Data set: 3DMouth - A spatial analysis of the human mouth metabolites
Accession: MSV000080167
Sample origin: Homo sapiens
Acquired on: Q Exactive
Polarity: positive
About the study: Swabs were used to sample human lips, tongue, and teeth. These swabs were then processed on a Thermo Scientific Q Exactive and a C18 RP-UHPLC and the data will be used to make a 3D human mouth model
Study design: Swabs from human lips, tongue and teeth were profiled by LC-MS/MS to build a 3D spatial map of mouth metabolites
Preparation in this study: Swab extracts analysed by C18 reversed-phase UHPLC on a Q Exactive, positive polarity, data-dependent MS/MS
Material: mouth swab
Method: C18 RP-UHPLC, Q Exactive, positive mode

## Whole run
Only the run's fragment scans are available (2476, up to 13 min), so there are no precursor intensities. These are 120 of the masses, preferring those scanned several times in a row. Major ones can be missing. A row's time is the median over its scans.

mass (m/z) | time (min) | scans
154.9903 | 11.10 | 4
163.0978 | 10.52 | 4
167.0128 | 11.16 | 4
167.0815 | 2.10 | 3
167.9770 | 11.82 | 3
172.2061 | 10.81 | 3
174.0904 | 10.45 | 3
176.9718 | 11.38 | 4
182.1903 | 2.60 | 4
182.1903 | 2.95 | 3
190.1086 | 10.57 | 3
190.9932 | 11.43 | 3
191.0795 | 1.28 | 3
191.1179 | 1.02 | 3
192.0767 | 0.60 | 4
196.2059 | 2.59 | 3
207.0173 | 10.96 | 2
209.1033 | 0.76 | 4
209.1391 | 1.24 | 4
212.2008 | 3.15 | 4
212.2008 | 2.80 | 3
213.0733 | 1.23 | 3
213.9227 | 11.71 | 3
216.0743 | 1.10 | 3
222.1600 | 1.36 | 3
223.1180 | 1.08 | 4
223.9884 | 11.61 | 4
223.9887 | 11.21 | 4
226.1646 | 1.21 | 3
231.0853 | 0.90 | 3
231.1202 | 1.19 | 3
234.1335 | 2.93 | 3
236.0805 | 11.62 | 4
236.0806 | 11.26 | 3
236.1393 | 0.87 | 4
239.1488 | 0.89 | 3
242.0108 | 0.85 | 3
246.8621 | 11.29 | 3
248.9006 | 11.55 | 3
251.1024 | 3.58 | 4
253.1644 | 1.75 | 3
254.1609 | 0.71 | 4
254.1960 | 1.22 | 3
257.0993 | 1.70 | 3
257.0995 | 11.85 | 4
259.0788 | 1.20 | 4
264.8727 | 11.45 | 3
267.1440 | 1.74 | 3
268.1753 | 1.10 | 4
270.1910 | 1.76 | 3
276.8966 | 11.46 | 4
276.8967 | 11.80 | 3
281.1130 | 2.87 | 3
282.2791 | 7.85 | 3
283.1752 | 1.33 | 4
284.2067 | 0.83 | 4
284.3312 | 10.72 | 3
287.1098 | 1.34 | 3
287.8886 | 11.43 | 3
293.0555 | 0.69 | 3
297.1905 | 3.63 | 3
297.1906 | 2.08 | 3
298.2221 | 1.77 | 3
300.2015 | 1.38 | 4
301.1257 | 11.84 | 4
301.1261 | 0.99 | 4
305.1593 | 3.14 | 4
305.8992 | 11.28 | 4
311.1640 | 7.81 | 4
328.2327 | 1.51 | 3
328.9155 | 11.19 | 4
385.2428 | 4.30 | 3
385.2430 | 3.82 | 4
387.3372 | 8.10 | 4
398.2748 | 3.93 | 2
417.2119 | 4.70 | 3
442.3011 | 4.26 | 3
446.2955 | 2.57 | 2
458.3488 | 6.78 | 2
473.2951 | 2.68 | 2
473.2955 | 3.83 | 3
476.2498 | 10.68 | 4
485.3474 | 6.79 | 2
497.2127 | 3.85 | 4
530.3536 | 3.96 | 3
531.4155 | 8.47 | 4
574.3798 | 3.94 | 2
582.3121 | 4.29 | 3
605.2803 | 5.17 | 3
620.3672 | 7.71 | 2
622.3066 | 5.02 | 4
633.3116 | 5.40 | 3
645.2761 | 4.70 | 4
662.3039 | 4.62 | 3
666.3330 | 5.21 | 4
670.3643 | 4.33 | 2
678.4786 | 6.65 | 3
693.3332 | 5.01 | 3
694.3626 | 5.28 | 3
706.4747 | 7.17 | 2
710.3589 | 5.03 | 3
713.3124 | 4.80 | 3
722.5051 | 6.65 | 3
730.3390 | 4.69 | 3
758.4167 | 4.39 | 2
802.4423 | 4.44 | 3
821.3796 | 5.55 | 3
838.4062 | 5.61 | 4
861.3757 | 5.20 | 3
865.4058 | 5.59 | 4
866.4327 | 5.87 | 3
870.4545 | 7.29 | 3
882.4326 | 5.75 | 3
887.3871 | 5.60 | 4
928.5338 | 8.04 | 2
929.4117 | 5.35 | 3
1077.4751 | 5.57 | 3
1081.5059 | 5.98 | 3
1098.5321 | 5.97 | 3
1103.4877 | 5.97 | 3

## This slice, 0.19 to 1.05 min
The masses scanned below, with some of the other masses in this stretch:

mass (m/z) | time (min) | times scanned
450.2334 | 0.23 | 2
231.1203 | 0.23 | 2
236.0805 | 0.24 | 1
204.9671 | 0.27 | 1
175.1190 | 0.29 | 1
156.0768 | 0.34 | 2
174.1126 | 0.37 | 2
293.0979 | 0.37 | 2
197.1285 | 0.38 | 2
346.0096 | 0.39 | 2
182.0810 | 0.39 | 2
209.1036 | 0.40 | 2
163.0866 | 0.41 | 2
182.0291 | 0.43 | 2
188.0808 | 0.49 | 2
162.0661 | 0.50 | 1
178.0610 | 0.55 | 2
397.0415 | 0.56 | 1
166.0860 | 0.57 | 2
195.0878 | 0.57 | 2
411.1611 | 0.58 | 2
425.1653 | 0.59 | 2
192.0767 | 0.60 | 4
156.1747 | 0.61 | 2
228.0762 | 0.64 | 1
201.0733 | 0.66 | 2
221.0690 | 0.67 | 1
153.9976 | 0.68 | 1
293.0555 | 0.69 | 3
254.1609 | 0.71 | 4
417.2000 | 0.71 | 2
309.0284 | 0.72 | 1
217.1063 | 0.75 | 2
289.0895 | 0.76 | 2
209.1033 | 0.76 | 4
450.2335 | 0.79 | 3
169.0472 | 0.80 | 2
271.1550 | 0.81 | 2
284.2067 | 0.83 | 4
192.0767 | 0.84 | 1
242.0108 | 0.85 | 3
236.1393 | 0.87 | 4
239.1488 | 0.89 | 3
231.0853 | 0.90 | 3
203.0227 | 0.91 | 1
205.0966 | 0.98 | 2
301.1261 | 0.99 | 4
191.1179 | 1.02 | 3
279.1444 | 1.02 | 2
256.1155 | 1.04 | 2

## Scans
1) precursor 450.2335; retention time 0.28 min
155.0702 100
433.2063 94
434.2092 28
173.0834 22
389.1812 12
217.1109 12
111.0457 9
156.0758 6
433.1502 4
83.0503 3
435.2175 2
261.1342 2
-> The ion is C20H36NO10+. (p = 0.99). Class: Carboxylic acids and derivatives.
Assigned peaks:
  173.0834 C11H11NO+•
  217.1109 C13H15NO2+•
  389.1812 C18H29O9+ (loss of C2H7NO)
  433.2063 C20H33O10+ (loss of NH3)

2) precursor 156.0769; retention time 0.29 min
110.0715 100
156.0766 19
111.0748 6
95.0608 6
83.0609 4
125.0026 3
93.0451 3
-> histidine, NC(Cc1c[nH]cn1)C(=O)O; C6H9N3O2, [M+H]+. No standard was run. (p = 0.90). Class: Carboxylic acids and derivatives.
Assigned peaks:
  95.0608 C5H7N2+ (loss of CH3NO2)
  110.0715 C5H8N3+ histidine immonium
  156.0766 C6H10N3O2+ (precursor)
Chance of each structure for C6H9N3O2 [M+H]+:
  histidine, NC(Cc1c[nH]cn1)C(=O)O: 0.90
  not listed: 0.10

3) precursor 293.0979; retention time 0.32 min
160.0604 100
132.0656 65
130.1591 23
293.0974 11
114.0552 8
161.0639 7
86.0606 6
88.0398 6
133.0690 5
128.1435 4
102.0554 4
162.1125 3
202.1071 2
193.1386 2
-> Putatively EDTA (C10H16N2O8, [M+H]+): O=C(O)CN(CCN(CC(=O)O)CC(=O)O)CC(=O)O. (Carboxylic acids and derivatives).
Assigned peaks:
  86.0606 C4H8NO+
  88.0398 C3H6NO2+
  102.0554 C4H8NO2+
  114.0552 C5H8NO2+
  132.0656 C5H10NO3+
  160.0604 C6H10NO4+ (piece *CCN(CC(=O)O)CC(=O)O)
  162.1125 C7H16NO3+
  293.0974 C10H17N2O8+ (precursor)

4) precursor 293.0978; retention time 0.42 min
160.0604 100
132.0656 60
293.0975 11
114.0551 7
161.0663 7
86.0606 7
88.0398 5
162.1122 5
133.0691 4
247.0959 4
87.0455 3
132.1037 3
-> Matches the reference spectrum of EDTA. Formula C10H16N2O8, ion [M+H]+, structure O=C(O)CN(CCN(CC(=O)O)CC(=O)O)CC(=O)O. Class: Organic acids and derivatives / Carboxylic acids and derivatives.
Assigned peaks:
  86.0606 C4H8NO+
  88.0398 C3H6NO2+
  114.0551 C5H8NO2+
  132.0656 C5H10NO3+
  160.0604 C6H10NO4+ (piece *CCN(CC(=O)O)CC(=O)O)
  162.1122 C7H16NO3+
  293.0975 C10H17N2O8+ (precursor)

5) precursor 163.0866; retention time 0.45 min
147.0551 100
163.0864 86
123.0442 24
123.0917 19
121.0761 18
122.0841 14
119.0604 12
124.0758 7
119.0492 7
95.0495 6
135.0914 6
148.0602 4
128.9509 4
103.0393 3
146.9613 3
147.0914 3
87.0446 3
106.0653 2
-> The ion is C9H11N2O+. (p = 0.97).
Assigned peaks:
  95.0495 C6H7O+ (loss of C3H4N2)
  119.0492 C8H7O+ (loss of CH4N2)
  119.0604 C7H7N2+ (loss of C2H4O)
  121.0761 C7H9N2+ (loss of C2H2O)
  122.0841 C7H10N2+•
  124.0758 C7H10NO+ (loss of C2HN)
  135.0914 C8H11N2+ (loss of CO)
  147.0551 C8H7N2O+ (loss of CH4)
  163.0864 C9H11N2O+ (precursor)

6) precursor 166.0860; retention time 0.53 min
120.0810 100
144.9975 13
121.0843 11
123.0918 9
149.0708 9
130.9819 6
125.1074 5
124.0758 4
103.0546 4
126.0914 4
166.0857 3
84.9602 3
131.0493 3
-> Phenylalanine, NC(Cc1ccccc1)C(=O)O; C9H11NO2, [M+H]+. No standard was run. (p = 0.92). Class: Carboxylic acids and derivatives.
Assigned peaks:
  120.0810 C8H10N+ phenylalanine immonium
  124.0758 C7H10NO+ (loss of C2H2O)
  166.0857 C9H12NO2+ (precursor)
Chance of each structure for C9H11NO2 [M+H]+:
  Phenylalanine, NC(Cc1ccccc1)C(=O)O: 0.92
  not listed: 0.08

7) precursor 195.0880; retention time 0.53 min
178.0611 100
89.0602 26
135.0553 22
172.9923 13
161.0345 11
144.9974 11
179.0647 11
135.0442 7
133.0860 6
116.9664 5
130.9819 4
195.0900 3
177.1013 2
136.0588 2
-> The ion is C8H11N4O2+. (p = 1.00).
Assigned peaks:
  135.0553 C7H7N2O+ (loss of CH4N2O)
  178.0611 C8H8N3O2+ (loss of NH3)
  195.0900 C8H11N4O2+ (precursor)
Chance of each structure for C8H10N4O2 [M+H]+:
  [3-(carbamoylamino)phenyl]urea, NC(=O)Nc1cccc(NC(N)=O)c1: 0.38
  3-(2-carbamoylhydrazinyl)benzamide, NC(=O)NNc1cccc(C(N)=O)c1: 0.04
  not listed: 0.58

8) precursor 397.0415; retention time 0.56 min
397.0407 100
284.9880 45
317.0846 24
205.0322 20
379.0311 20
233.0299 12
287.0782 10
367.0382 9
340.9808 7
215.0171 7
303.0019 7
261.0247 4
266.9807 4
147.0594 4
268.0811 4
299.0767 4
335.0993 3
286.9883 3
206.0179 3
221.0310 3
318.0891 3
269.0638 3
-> Mass differences fit H2O to 379.0311, C4H8 to 340.9808, SO3 to 317.0846. Ranked ion formulas (unconfirmed): C18H15FKN2O3S+ 0.10.

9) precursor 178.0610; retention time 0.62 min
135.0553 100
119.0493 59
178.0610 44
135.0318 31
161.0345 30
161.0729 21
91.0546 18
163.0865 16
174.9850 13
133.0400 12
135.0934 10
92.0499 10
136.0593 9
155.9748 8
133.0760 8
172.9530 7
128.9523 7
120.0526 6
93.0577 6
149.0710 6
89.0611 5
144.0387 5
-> The ion is C8H8N3O2+. (p = 0.97).
Assigned peaks:
  91.0546 C7H7+ (loss of CHN3O2)
  92.0499 C6H6N+ (loss of C2H2N2O2)
  133.0400 C7H5N2O+ (loss of CH3NO)
  135.0318 C7H5NO2+•
  135.0553 C7H7N2O+ (loss of HNCO)
  161.0345 C8H5N2O2+ (loss of NH3)
  178.0610 C8H8N3O2+ (precursor)

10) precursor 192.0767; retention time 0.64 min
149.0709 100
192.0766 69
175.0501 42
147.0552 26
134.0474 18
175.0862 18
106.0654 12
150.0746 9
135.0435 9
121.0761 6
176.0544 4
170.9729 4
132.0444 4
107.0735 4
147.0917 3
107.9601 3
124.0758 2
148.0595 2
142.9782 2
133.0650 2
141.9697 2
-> The ion is C9H10N3O2+. (p = 1.00).
Assigned peaks:
  106.0654 C7H8N+ (loss of C2H2N2O2)
  121.0761 C7H9N2+ (loss of C2HNO2)
  132.0444 C8H6NO+ (loss of CH4N2O)
  134.0474 C7H6N2O+•
  135.0435 C8H7O2+ (loss of CH3N3)
  147.0552 C8H7N2O+ (loss of CH3NO)
  149.0709 C8H9N2O+ (loss of HNCO)
  175.0501 C9H7N2O2+ (loss of NH3)
  192.0766 C9H10N3O2+ (precursor)

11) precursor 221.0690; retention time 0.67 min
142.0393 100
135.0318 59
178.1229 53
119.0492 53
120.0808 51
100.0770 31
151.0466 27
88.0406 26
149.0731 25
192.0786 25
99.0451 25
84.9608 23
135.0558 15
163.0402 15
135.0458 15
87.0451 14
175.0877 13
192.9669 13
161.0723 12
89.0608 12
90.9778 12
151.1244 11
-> By mass alone: 100.0770 C5H10NO+, 99.0451 C5H7O2+, 89.0608 C4H9O2+, 88.0406 C3H6NO2+, 87.0451 C4H7O2+.

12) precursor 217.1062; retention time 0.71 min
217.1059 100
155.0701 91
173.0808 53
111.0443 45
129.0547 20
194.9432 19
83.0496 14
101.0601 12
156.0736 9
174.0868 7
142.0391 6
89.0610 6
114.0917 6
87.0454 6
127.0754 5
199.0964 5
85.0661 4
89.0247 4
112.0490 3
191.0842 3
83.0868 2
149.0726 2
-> The ion is C10H17O5+. (p = 0.99).
Assigned peaks:
  83.0496 C5H7O+
  85.0661 C5H9O+
  87.0454 C4H7O2+
  89.0610 C4H9O2+
  101.0601 C5H9O2+
  111.0443 C6H7O2+
  127.0754 C7H11O2+ (loss of C3H6O3)
  129.0547 C6H9O3+ (loss of C4H8O2)
  173.0808 C8H13O4+ (loss of C2H4O)
  199.0964 C10H15O4+ (loss of H2O)
  217.1059 C10H17O5+ (precursor)

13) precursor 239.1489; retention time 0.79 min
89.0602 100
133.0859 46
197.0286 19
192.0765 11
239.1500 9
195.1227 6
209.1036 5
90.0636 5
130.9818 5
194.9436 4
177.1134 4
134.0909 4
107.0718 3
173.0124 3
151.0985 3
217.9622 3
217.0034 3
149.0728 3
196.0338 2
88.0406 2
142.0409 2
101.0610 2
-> The ion is C10H23O6+. (p = 0.99). Class: Organooxygen compounds. Possibly formed in the source.
Assigned peaks:
  89.0602 C4H9O2+
  195.1227 C8H19O5+ (loss of C2H4O)
  209.1036 C8H17O6+ (loss of C2H6)
  239.1500 C10H23O6+ (precursor)

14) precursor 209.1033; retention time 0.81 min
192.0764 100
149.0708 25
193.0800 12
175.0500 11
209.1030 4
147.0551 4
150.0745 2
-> The ion is C9H13N4O2+. (p = 1.00).
Assigned peaks:
  149.0708 C8H9N2O+ (loss of CH4N2O)
  192.0764 C9H10N3O2+ (loss of NH3)
  209.1030 C9H13N4O2+ (precursor)

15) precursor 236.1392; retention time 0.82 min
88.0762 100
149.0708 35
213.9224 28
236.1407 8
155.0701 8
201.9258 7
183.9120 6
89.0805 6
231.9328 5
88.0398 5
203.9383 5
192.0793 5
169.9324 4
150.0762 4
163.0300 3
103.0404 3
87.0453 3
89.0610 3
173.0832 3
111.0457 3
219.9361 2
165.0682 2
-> Likely formula C12H17N3O2 ([M+H]+, ion C12H18N3O2+). (p = 0.96).
Assigned peaks:
  88.0398 C3H6NO2+
  88.0762 C4H10NO+
  149.0708 C8H9N2O+ (loss of C4H9NO)
  236.1407 C12H18N3O2+ (precursor)
Chance of each structure for C12H17N3O2 [M+H]+:
  N-(3-amino-4-methylphenyl)morpholine-4-carboxamide, Cc1ccc(NC(=O)N2CCOCC2)cc1N: 0.23
  N-(5-amino-2-methylphenyl)morpholine-4-carboxamide, Cc1ccc(N)cc1NC(=O)N1CCOCC1: 0.05
  not listed: 0.72

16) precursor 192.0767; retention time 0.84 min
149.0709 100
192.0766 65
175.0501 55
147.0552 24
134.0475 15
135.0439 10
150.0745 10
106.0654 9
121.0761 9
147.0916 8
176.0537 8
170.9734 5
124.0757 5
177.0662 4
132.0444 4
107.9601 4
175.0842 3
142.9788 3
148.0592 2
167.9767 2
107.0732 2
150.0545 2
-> The ion is C9H10N3O2+. (p = 1.00).
Assigned peaks:
  106.0654 C7H8N+ (loss of C2H2N2O2)
  121.0761 C7H9N2+ (loss of C2HNO2)
  124.0757 C7H10NO+ (loss of C2N2O)
  134.0475 C7H6N2O+•
  135.0439 C8H7O2+ (loss of CH3N3)
  147.0552 C8H7N2O+ (loss of CH3NO)
  149.0709 C8H9N2O+ (loss of HNCO)
  175.0501 C9H7N2O2+ (loss of NH3)
  192.0766 C9H10N3O2+ (precursor)

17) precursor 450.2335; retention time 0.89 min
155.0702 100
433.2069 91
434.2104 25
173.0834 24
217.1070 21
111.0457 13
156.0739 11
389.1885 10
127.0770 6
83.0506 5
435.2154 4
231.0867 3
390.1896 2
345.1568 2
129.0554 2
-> The ion is C20H36NO10+. (p = 0.99). Class: Carboxylic acids and derivatives.
Assigned peaks:
  83.0506 C5H7O+
  173.0834 C11H11NO+•
  217.1070 C10H17O5+
  433.2069 C20H33O10+ (loss of NH3)

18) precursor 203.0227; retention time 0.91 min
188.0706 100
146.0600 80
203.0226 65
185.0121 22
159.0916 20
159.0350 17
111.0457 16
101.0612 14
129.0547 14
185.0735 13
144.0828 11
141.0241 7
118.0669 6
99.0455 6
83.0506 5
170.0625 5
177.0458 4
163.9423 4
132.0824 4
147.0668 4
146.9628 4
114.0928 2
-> Mass differences fit H2O to 185.0121. By mass alone: 99.0455 C5H7O2+, 83.0506 C5H7O+.

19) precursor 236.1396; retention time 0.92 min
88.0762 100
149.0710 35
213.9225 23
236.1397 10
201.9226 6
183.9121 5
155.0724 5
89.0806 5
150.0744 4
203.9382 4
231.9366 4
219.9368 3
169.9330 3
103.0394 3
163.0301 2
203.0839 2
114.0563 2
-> Likely formula C12H17N3O2 ([M+H]+, ion C12H18N3O2+). (p = 0.96).
Assigned peaks:
  88.0762 C4H10NO+
  149.0710 C8H9N2O+ (loss of C4H9NO)
  236.1397 C12H18N3O2+ (precursor)
Chance of each structure for C12H17N3O2 [M+H]+:
  N-(3-amino-4-methylphenyl)morpholine-4-carboxamide, Cc1ccc(NC(=O)N2CCOCC2)cc1N: 0.23
  N-(5-amino-2-methylphenyl)morpholine-4-carboxamide, Cc1ccc(N)cc1NC(=O)N1CCOCC1: 0.05
  not listed: 0.72

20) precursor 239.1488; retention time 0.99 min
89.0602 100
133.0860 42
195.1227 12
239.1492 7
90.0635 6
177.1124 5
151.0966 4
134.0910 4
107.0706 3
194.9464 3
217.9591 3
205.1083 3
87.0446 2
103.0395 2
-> The ion is C10H23O6+. (p = 1.00). Class: Organooxygen compounds. Possibly formed in the source.
Assigned peaks:
  89.0602 C4H9O2+
  177.1124 C8H17O4+ (loss of C2H6O2)
  195.1227 C8H19O5+ (loss of C2H4O)
  239.1492 C10H23O6+ (precursor)

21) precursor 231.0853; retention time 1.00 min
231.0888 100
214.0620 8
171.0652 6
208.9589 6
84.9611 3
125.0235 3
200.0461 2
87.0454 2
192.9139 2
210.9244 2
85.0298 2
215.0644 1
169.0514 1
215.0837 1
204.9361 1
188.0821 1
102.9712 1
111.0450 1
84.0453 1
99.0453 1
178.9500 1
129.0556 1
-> Mass differences fit C2H4O2 to 171.0652. By mass alone: 111.0450 C6H7O2+, 87.0454 C4H7O2+, 84.0453 C4H6NO+.

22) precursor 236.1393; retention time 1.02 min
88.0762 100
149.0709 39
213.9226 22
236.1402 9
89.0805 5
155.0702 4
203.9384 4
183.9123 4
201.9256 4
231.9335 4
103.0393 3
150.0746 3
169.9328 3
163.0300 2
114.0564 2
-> Likely formula C12H17N3O2 ([M+H]+, ion C12H18N3O2+). (p = 0.96).
Assigned peaks:
  88.0762 C4H10NO+
  149.0709 C8H9N2O+ (loss of C4H9NO)
  236.1402 C12H18N3O2+ (precursor)
Chance of each structure for C12H17N3O2 [M+H]+:
  N-(3-amino-4-methylphenyl)morpholine-4-carboxamide, Cc1ccc(NC(=O)N2CCOCC2)cc1N: 0.23
  N-(5-amino-2-methylphenyl)morpholine-4-carboxamide, Cc1ccc(N)cc1NC(=O)N1CCOCC1: 0.05
  not listed: 0.72

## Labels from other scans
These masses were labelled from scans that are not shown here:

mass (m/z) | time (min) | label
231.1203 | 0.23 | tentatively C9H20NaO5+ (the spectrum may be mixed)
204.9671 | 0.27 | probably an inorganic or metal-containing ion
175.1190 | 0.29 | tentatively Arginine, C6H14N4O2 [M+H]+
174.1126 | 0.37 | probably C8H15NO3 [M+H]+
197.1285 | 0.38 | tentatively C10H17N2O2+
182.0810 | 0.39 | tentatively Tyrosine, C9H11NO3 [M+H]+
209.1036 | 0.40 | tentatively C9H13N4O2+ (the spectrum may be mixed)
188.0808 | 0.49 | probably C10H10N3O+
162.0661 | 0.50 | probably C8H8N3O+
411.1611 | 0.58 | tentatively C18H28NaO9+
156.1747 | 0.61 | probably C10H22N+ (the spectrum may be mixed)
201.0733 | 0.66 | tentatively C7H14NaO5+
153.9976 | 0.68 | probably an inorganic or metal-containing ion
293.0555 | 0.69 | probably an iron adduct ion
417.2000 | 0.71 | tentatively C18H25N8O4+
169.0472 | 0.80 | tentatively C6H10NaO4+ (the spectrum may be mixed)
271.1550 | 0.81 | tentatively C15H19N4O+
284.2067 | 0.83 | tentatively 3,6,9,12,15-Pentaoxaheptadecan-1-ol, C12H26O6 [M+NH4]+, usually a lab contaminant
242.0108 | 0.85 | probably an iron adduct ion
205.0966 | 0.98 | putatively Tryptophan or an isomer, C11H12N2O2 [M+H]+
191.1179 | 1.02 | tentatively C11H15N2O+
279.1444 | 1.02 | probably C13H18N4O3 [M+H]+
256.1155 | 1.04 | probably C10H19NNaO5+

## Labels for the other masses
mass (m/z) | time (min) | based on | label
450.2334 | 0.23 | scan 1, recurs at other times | C20H36NO10+ (perhaps background, or a peak's tail)
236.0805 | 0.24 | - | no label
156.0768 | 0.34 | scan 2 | histidine, C6H9N3O2 [M+H]+
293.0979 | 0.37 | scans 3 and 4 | putatively EDTA, C10H16N2O8 [M+H]+, usually a lab contaminant
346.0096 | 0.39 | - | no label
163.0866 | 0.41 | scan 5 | C9H11N2O+
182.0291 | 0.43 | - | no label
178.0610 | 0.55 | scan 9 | C8H8N3O2+
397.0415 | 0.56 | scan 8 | no label
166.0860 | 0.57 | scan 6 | Phenylalanine, C9H11NO2 [M+H]+
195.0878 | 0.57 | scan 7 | C8H11N4O2+
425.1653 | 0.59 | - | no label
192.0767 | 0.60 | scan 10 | C9H10N3O2+
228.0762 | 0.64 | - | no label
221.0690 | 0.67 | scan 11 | no label
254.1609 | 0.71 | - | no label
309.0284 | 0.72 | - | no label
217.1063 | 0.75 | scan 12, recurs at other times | C10H17O5+ (perhaps background, or a peak's tail)
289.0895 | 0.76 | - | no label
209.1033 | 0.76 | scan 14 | C9H13N4O2+
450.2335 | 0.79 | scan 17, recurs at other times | C20H36NO10+ (perhaps background, or a peak's tail)
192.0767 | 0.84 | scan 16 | C9H10N3O2+
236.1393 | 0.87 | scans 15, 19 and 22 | probably C12H17N3O2 [M+H]+
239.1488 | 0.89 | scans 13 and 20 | C10H23O6+
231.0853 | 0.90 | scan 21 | no label
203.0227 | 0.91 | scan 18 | no label
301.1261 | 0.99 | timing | probably [M+Na]+ of the molecule that gives 279.1444 (C13H18N4O3)

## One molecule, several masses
- At 1.02 min, 2 masses probably come from one molecule, C13H18N4O3: 279.1444 [M+H]+ and 301.1261 [M+Na]+.